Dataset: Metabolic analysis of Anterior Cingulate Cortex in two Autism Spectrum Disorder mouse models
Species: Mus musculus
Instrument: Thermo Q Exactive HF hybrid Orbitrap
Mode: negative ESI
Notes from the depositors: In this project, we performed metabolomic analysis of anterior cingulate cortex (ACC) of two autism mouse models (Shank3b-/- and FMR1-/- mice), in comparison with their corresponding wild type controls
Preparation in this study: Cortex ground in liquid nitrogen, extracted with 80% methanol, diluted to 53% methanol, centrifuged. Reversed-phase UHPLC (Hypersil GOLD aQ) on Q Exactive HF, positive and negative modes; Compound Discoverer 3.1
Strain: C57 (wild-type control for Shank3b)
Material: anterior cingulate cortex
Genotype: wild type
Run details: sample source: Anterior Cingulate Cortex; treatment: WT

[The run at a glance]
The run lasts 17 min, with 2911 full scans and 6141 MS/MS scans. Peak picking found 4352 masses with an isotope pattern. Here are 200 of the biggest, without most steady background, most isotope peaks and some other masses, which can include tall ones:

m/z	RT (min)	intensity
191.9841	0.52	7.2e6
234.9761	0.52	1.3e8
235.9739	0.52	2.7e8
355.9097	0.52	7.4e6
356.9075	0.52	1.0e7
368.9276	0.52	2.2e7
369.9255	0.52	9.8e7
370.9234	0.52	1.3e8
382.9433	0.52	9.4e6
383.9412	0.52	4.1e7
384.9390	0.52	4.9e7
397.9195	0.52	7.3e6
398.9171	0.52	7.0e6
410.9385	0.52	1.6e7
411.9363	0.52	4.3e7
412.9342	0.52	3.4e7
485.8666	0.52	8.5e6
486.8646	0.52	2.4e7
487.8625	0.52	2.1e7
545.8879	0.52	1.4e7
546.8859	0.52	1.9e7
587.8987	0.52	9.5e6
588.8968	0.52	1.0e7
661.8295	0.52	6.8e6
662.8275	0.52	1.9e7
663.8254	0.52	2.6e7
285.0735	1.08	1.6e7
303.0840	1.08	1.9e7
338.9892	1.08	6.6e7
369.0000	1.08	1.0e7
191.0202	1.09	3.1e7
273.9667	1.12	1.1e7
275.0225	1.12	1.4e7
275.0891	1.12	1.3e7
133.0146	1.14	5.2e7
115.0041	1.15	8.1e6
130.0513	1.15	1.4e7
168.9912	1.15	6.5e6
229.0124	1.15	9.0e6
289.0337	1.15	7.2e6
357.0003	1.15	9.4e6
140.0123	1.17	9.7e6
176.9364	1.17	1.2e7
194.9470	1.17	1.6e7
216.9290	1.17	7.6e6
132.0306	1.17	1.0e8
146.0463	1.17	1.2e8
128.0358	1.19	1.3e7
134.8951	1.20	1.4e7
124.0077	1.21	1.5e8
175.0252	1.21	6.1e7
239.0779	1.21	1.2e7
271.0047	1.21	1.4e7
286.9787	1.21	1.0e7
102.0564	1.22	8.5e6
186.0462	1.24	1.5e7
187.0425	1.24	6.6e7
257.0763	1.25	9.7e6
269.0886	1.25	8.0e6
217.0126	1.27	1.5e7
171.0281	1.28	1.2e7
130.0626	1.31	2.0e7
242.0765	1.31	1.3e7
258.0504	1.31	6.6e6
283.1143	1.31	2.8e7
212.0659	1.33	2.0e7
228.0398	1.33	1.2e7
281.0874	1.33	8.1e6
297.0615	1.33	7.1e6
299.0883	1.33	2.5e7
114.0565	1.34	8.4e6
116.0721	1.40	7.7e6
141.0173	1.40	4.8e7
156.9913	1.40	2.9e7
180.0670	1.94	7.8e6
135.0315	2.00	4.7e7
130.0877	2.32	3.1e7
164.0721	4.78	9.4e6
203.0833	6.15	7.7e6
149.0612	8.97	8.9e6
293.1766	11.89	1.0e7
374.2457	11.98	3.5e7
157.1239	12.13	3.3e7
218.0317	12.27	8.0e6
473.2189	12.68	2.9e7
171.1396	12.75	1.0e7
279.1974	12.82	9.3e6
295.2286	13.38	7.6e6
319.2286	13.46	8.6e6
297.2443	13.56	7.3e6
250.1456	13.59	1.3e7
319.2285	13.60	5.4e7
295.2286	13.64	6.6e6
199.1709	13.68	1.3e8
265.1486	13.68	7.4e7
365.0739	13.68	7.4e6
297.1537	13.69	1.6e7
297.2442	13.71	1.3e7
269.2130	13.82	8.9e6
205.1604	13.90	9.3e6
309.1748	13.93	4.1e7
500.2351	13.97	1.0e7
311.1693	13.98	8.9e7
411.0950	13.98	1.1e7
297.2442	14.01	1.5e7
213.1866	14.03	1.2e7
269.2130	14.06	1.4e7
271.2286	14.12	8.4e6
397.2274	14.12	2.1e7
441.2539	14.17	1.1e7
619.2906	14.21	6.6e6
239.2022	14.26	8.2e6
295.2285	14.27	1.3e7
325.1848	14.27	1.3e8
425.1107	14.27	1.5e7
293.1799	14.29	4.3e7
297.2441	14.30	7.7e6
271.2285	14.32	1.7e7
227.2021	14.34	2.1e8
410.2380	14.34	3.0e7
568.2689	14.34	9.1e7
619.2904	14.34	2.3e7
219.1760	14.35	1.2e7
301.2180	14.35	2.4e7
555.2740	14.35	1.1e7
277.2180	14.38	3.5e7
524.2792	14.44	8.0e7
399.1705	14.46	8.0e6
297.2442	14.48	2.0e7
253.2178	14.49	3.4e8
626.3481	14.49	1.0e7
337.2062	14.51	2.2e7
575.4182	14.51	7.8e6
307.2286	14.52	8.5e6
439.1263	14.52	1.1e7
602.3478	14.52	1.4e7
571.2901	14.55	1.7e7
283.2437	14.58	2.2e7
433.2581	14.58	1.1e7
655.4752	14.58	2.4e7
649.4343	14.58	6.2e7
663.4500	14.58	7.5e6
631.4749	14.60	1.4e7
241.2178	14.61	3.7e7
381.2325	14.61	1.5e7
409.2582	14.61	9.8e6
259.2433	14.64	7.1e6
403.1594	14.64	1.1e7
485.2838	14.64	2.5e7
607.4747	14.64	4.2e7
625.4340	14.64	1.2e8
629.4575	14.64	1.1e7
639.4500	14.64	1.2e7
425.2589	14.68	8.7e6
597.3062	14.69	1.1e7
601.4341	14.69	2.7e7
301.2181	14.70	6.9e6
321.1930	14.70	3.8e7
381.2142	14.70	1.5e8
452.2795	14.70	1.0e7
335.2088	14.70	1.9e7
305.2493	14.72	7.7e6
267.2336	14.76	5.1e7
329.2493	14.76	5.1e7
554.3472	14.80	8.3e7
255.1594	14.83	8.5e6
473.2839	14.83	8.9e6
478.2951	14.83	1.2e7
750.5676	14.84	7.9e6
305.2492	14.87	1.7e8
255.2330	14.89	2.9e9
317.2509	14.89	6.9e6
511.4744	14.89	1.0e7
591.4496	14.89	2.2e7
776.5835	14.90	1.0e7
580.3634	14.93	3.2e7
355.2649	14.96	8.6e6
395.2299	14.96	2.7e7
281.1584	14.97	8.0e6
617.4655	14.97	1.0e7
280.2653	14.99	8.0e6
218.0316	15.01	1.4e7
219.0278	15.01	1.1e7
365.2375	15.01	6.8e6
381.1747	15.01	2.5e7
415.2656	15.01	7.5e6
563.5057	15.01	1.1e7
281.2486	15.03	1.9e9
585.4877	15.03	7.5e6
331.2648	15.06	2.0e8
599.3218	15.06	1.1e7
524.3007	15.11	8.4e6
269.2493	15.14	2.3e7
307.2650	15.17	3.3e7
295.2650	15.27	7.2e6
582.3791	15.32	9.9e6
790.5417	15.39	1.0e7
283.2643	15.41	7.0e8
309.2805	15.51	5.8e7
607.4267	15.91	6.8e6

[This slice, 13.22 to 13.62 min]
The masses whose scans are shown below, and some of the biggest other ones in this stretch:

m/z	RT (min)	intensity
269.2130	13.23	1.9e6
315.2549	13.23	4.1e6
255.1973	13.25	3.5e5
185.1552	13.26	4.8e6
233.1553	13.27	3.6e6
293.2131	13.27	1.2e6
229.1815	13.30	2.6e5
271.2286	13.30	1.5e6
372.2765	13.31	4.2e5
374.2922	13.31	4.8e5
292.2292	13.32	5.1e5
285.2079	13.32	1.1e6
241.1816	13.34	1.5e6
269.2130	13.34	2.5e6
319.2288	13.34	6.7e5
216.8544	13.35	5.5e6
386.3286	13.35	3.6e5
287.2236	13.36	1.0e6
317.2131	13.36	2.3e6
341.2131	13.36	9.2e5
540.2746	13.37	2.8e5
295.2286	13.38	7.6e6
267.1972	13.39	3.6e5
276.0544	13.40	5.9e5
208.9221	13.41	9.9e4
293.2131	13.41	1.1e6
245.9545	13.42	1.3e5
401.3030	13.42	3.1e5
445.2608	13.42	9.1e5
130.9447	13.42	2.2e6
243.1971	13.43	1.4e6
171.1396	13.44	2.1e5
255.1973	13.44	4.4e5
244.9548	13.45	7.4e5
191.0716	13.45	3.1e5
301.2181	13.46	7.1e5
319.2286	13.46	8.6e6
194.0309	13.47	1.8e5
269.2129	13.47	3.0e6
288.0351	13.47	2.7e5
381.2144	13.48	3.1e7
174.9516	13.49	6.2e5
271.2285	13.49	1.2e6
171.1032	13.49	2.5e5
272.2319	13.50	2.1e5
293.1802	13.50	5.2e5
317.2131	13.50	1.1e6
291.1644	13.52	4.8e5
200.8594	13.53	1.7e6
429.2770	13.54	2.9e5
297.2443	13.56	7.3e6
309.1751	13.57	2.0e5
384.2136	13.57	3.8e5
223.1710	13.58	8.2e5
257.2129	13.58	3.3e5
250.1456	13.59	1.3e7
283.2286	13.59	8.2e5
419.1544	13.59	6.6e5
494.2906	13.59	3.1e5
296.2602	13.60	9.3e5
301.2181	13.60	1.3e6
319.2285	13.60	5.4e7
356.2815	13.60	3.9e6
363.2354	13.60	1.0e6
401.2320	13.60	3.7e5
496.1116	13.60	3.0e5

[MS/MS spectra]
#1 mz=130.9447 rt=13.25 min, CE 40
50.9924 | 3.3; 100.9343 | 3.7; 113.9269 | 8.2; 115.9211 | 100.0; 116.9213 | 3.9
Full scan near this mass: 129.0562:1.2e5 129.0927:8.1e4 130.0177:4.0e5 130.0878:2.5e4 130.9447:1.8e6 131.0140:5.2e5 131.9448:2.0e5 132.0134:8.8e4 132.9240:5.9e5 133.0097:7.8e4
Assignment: Likely inorganic or metal-containing ion.

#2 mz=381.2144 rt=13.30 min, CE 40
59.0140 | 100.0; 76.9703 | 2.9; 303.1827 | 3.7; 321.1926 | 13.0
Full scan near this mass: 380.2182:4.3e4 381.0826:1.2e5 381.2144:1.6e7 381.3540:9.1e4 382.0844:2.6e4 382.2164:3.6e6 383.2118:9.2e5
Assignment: Mass differences fit C2H4O2 to 321.1926. Tentative formulas, best first: C17H33O9-, score 0.82. If C17H33O9-: fragments: 321.1926 C15H29O7-, 59.0140 C2H3O2-. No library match.

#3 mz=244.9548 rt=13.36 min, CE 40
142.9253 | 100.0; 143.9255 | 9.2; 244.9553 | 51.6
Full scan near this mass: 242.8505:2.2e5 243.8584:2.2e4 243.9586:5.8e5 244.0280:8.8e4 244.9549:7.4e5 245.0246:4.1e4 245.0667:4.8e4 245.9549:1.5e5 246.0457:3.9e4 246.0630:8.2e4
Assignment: Likely inorganic or metal-containing ion.

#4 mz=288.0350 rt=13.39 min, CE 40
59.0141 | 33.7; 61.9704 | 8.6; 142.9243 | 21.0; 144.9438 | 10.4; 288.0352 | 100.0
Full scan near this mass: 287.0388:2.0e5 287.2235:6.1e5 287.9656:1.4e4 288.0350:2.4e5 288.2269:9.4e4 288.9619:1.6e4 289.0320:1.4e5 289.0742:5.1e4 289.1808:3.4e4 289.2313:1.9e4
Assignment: Likely inorganic or metal-containing ion.

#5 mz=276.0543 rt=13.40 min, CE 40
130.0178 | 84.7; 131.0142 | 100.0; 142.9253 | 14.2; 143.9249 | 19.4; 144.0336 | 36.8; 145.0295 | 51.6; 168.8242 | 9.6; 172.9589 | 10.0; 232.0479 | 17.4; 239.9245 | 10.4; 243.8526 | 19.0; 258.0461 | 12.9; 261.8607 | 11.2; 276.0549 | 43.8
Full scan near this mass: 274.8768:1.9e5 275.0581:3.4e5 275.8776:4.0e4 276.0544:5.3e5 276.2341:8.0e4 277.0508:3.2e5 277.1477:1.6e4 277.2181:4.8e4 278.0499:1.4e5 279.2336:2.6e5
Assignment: Tentative formulas, best first: C13H11ClN3O2-, score 0.14. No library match.

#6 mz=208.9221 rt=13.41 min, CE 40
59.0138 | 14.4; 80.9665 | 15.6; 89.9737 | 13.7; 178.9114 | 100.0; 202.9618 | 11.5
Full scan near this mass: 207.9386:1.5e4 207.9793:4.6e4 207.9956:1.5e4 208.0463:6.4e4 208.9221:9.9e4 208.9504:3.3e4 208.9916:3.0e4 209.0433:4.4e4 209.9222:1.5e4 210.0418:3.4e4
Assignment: Mass differences fit CH2O to 178.9114. No confident formula. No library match. The spectrum may be mixed.

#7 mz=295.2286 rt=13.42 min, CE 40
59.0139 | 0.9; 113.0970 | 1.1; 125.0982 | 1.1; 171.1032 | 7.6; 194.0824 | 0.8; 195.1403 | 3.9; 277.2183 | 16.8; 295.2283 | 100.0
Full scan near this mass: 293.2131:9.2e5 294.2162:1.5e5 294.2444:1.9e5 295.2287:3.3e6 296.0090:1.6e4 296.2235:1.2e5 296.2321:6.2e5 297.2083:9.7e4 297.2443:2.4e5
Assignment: Tentatively the lipid FA 18:2;O (C18H32O3, [M-H]-).
Fragment ions: 59.0139 C2H3O2-; 113.0970 C7H13O-; 125.0982 C8H13O-; 171.1032 C9H15O3-; 195.1403 C12H19O2-; 277.2183 C18H29O2- loss of H2O; 295.2283 precursor

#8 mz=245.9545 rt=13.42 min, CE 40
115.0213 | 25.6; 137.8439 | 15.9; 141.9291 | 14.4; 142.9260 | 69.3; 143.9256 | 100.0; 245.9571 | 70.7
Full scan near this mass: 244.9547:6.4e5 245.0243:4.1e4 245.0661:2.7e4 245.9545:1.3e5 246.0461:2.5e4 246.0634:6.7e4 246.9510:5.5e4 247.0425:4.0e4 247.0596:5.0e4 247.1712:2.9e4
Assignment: Likely inorganic or metal-containing ion.

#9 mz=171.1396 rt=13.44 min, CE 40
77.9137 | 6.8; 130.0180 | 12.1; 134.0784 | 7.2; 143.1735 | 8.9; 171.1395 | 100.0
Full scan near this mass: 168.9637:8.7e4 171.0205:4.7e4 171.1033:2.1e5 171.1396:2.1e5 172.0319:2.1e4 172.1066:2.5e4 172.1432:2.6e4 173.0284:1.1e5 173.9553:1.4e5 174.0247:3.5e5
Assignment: Composition C10H19O2-; not identified further. The spectrum may be mixed.

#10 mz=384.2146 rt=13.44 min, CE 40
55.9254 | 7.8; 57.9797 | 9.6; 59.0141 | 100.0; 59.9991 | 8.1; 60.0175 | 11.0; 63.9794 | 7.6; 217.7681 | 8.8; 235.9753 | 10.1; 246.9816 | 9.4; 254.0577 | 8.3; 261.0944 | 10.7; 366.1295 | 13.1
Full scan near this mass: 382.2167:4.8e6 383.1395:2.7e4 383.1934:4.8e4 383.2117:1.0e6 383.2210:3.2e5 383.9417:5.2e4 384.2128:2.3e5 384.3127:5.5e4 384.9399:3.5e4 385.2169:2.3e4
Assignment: Tentative formulas, best first: C18H30N3O6-, score 0.09. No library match.

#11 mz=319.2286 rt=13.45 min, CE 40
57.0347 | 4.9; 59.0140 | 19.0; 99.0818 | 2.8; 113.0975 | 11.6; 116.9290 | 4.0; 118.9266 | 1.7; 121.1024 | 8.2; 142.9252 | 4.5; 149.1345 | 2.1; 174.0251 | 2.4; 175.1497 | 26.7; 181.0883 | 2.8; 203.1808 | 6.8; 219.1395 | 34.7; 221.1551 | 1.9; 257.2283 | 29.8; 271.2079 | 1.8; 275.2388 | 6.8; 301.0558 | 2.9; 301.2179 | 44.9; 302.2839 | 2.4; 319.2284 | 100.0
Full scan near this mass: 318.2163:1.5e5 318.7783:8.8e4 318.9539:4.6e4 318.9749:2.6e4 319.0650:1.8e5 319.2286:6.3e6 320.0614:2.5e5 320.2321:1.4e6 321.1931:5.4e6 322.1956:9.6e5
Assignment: Composition C20H31O3-; not identified further. Likely class: Fatty Acyls.
Fragment ions: 57.0347 C3H5O-; 59.0140 C2H3O2-; 99.0818 C6H11O-; 113.0975 C7H13O-; 121.1024 C9H13-; 149.1345 C11H17-; 175.1497 C13H19-; 181.0883 C10H13O3-; 203.1808 C15H23-; 219.1395 C14H19O2-; 221.1551 C14H21O2- loss of C6H10O; 257.2283 C19H29- loss of CH2O3; 271.2079 C19H27O- loss of CH4O2; 275.2388 C19H31O- loss of CO2; 301.2179 C20H29O2- loss of H2O; 319.2284 precursor

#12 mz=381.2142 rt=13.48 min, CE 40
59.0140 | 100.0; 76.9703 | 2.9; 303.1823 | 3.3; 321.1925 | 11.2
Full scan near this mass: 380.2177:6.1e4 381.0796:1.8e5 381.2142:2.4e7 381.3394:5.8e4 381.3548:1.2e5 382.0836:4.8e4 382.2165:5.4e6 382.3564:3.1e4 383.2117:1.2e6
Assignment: Mass differences fit C2H4O2 to 321.1925. Tentative formulas, best first: C17H33O9-, score 0.86. If C17H33O9-: assigned product ions: 321.1925 C15H29O7-, 59.0140 C2H3O2-. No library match.

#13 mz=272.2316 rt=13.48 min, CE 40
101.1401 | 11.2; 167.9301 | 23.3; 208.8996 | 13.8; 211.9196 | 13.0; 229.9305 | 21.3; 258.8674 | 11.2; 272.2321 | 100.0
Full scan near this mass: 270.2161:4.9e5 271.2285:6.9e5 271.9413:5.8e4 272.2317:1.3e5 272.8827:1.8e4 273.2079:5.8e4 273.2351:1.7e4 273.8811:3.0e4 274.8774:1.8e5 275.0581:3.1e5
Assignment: Best ion formula, uncertain: C16H31O3-. The selected precursor is its M+1 isotope peak.

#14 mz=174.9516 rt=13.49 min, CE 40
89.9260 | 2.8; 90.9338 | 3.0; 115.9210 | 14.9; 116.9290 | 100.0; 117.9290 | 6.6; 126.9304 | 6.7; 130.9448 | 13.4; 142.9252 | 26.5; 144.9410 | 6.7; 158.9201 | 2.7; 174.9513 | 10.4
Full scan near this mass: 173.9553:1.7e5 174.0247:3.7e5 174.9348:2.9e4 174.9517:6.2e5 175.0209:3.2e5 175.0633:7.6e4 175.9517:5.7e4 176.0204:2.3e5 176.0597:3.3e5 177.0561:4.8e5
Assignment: Likely inorganic or metal-containing ion.

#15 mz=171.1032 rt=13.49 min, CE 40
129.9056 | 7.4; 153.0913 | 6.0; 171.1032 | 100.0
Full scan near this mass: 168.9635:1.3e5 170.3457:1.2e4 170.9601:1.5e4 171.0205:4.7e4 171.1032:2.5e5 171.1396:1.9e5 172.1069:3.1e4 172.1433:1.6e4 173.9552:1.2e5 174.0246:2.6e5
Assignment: Composition C9H15O3-; not identified further. This scan alone may not settle the call.

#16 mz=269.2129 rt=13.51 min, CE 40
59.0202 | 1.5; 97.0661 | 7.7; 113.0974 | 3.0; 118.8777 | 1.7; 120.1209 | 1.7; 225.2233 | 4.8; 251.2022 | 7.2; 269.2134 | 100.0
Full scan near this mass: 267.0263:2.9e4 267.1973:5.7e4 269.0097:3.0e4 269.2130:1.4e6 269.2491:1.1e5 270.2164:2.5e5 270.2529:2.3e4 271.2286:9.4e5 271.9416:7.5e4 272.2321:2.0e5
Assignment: Composition C16H29O3-; not identified further. Likely class: Fatty Acyls.
Fragment ions: 97.0661 C6H9O-; 113.0974 C7H13O-; 225.2233 C15H29O- loss of CO2; 251.2022 C16H27O2- loss of H2O; 269.2134 precursor

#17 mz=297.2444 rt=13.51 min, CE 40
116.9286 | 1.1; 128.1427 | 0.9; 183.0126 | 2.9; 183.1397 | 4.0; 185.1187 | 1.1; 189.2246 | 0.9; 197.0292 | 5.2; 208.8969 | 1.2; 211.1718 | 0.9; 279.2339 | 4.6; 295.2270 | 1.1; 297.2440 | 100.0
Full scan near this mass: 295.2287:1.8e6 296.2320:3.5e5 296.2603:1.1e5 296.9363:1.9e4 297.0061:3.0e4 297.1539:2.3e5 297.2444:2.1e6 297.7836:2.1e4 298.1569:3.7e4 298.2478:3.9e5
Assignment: Composition C18H33O3-; not identified further. This scan alone may not settle the call.

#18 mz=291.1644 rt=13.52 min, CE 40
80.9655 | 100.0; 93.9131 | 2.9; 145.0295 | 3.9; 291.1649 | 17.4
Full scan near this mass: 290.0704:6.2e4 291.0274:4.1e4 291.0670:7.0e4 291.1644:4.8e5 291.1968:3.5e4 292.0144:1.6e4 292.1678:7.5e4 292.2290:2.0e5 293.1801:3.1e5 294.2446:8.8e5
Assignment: Composition C14H27O4S-; not identified further.
Fragment ions: 80.9655 HO3S-; 291.1649 precursor

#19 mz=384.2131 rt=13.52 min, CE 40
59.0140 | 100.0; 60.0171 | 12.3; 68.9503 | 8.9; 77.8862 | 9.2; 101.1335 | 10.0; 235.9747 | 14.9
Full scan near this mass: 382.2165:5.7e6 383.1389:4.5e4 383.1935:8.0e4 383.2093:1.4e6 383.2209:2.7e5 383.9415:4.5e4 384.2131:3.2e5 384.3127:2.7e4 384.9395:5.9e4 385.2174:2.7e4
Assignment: No confident formula. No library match.

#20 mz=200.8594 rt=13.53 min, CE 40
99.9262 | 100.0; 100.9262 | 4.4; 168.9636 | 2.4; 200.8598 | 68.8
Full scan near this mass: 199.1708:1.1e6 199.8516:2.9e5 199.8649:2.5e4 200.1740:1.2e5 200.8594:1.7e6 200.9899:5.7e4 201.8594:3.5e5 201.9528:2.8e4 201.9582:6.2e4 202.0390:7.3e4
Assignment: Likely inorganic or metal-containing ion. This scan alone may not settle the call.

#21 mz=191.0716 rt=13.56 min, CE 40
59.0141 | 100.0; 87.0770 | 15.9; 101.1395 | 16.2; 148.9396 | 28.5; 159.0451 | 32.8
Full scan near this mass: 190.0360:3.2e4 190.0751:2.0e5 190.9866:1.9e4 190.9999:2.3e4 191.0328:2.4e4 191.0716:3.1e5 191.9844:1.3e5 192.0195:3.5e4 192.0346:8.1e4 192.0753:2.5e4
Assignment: Mass differences fit CH4O to 159.0451. Tentative formulas, best first: C11H11O3-, score 0.81. Top candidate: [M-H]- of C11H12O3. If C11H11O3-: assigned product ions: 159.0451 C10H7O2-, 59.0141 C2H3O2-. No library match.

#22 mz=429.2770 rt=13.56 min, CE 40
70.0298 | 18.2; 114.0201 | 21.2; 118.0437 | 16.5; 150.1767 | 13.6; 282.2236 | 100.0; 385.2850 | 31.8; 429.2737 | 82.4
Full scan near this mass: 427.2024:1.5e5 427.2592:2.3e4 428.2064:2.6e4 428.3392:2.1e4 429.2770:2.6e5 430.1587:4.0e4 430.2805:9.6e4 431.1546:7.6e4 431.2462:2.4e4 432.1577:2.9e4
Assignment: No confident formula. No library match.

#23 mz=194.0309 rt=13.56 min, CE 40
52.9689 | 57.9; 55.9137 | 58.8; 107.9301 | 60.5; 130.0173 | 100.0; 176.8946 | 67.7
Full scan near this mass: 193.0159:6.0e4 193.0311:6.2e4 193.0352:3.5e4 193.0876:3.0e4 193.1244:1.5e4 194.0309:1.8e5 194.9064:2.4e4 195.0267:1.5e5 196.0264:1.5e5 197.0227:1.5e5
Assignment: Likely inorganic or metal-containing ion.

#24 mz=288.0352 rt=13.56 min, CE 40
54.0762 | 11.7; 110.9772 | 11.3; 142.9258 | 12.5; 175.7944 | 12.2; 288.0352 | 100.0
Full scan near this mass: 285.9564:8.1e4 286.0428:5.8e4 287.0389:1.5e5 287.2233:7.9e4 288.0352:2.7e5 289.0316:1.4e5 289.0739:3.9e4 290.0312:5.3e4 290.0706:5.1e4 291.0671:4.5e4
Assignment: Likely inorganic or metal-containing ion.

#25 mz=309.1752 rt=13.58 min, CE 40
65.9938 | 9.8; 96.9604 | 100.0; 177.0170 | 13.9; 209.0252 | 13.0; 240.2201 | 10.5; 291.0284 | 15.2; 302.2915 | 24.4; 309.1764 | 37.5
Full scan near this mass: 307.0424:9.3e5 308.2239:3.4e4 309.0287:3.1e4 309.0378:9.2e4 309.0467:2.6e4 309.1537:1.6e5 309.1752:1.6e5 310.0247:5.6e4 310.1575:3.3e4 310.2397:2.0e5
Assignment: Best ion formula, uncertain: C14H29O5S-. Another ion of the same compound would help confirm this. The spectrum may be mixed.
Fragment ions: 96.9604 HO4S-; 309.1764 precursor

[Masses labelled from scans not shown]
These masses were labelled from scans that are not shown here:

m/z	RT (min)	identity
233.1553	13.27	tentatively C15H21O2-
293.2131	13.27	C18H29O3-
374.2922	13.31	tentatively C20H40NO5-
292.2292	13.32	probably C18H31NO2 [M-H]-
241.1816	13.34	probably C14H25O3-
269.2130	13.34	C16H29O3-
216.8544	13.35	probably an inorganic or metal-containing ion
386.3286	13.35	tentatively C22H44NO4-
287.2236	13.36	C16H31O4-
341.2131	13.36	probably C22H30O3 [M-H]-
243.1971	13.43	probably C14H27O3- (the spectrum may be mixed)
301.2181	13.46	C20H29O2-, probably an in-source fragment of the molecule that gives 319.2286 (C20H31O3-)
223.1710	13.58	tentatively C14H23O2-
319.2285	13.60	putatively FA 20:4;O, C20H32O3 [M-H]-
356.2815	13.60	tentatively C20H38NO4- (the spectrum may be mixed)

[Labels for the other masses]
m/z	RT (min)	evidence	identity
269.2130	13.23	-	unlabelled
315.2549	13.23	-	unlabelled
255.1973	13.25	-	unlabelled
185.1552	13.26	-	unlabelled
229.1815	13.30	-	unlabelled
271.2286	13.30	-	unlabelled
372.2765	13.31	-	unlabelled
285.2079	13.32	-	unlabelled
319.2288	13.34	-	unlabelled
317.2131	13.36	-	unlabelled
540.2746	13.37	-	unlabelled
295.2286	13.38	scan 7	tentatively FA 18:2;O, C18H32O3 [M-H]-
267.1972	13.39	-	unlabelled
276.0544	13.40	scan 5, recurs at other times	unlabelled (perhaps background, or a peak's tail)
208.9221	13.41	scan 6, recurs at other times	unlabelled (perhaps background, or a peak's tail)
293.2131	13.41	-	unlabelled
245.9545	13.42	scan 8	probably an inorganic or metal-containing ion
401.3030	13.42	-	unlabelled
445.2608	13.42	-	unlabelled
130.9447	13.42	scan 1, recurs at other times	probably an inorganic or metal-containing ion (perhaps background, or a peak's tail)
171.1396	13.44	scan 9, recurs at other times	probably C10H19O2- (the spectrum may be mixed) (perhaps background, or a peak's tail)
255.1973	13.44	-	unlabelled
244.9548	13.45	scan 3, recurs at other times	probably an inorganic or metal-containing ion (perhaps background, or a peak's tail)
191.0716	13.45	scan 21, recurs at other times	unlabelled (perhaps background, or a peak's tail)
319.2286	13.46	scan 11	C20H31O3-
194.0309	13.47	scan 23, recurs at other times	probably an inorganic or metal-containing ion (perhaps background, or a peak's tail)
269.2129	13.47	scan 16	C16H29O3-
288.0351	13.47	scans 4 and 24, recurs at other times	probably an inorganic or metal-containing ion (perhaps background, or a peak's tail)
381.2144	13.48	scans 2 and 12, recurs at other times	unlabelled (perhaps background, or a peak's tail)
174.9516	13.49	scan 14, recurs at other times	probably an inorganic or metal-containing ion (perhaps background, or a peak's tail)
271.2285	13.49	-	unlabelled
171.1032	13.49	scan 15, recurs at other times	probably C9H15O3- (perhaps background, or a peak's tail)
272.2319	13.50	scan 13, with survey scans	probably an isotope peak of 271.2285
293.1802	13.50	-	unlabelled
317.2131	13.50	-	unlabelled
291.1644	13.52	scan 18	C14H27O4S-
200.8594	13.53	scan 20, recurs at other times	probably an inorganic or metal-containing ion (perhaps background, or a peak's tail)
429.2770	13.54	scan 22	unlabelled
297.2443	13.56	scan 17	probably C18H33O3-
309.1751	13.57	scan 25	tentatively C14H29O5S- (the spectrum may be mixed)
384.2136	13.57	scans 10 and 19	unlabelled
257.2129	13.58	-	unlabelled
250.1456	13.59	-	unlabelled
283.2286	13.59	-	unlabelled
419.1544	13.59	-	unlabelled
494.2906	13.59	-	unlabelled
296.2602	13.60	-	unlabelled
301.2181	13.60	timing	probably [M-H-H2O]- of the molecule that gives 319.2285 (putatively FA 20:4;O)
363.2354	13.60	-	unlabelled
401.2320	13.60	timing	probably [M-H+CH3COONa]- of the molecule that gives 319.2285 (putatively FA 20:4;O)
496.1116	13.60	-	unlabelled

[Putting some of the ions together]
- At 13.60 min, 3 masses probably come from one molecule, putatively FA 20:4;O (C20H32O3): 319.2285 [M-H]-, 401.2320 [M-H+CH3COONa]- and 301.2181 [M-H-H2O]-.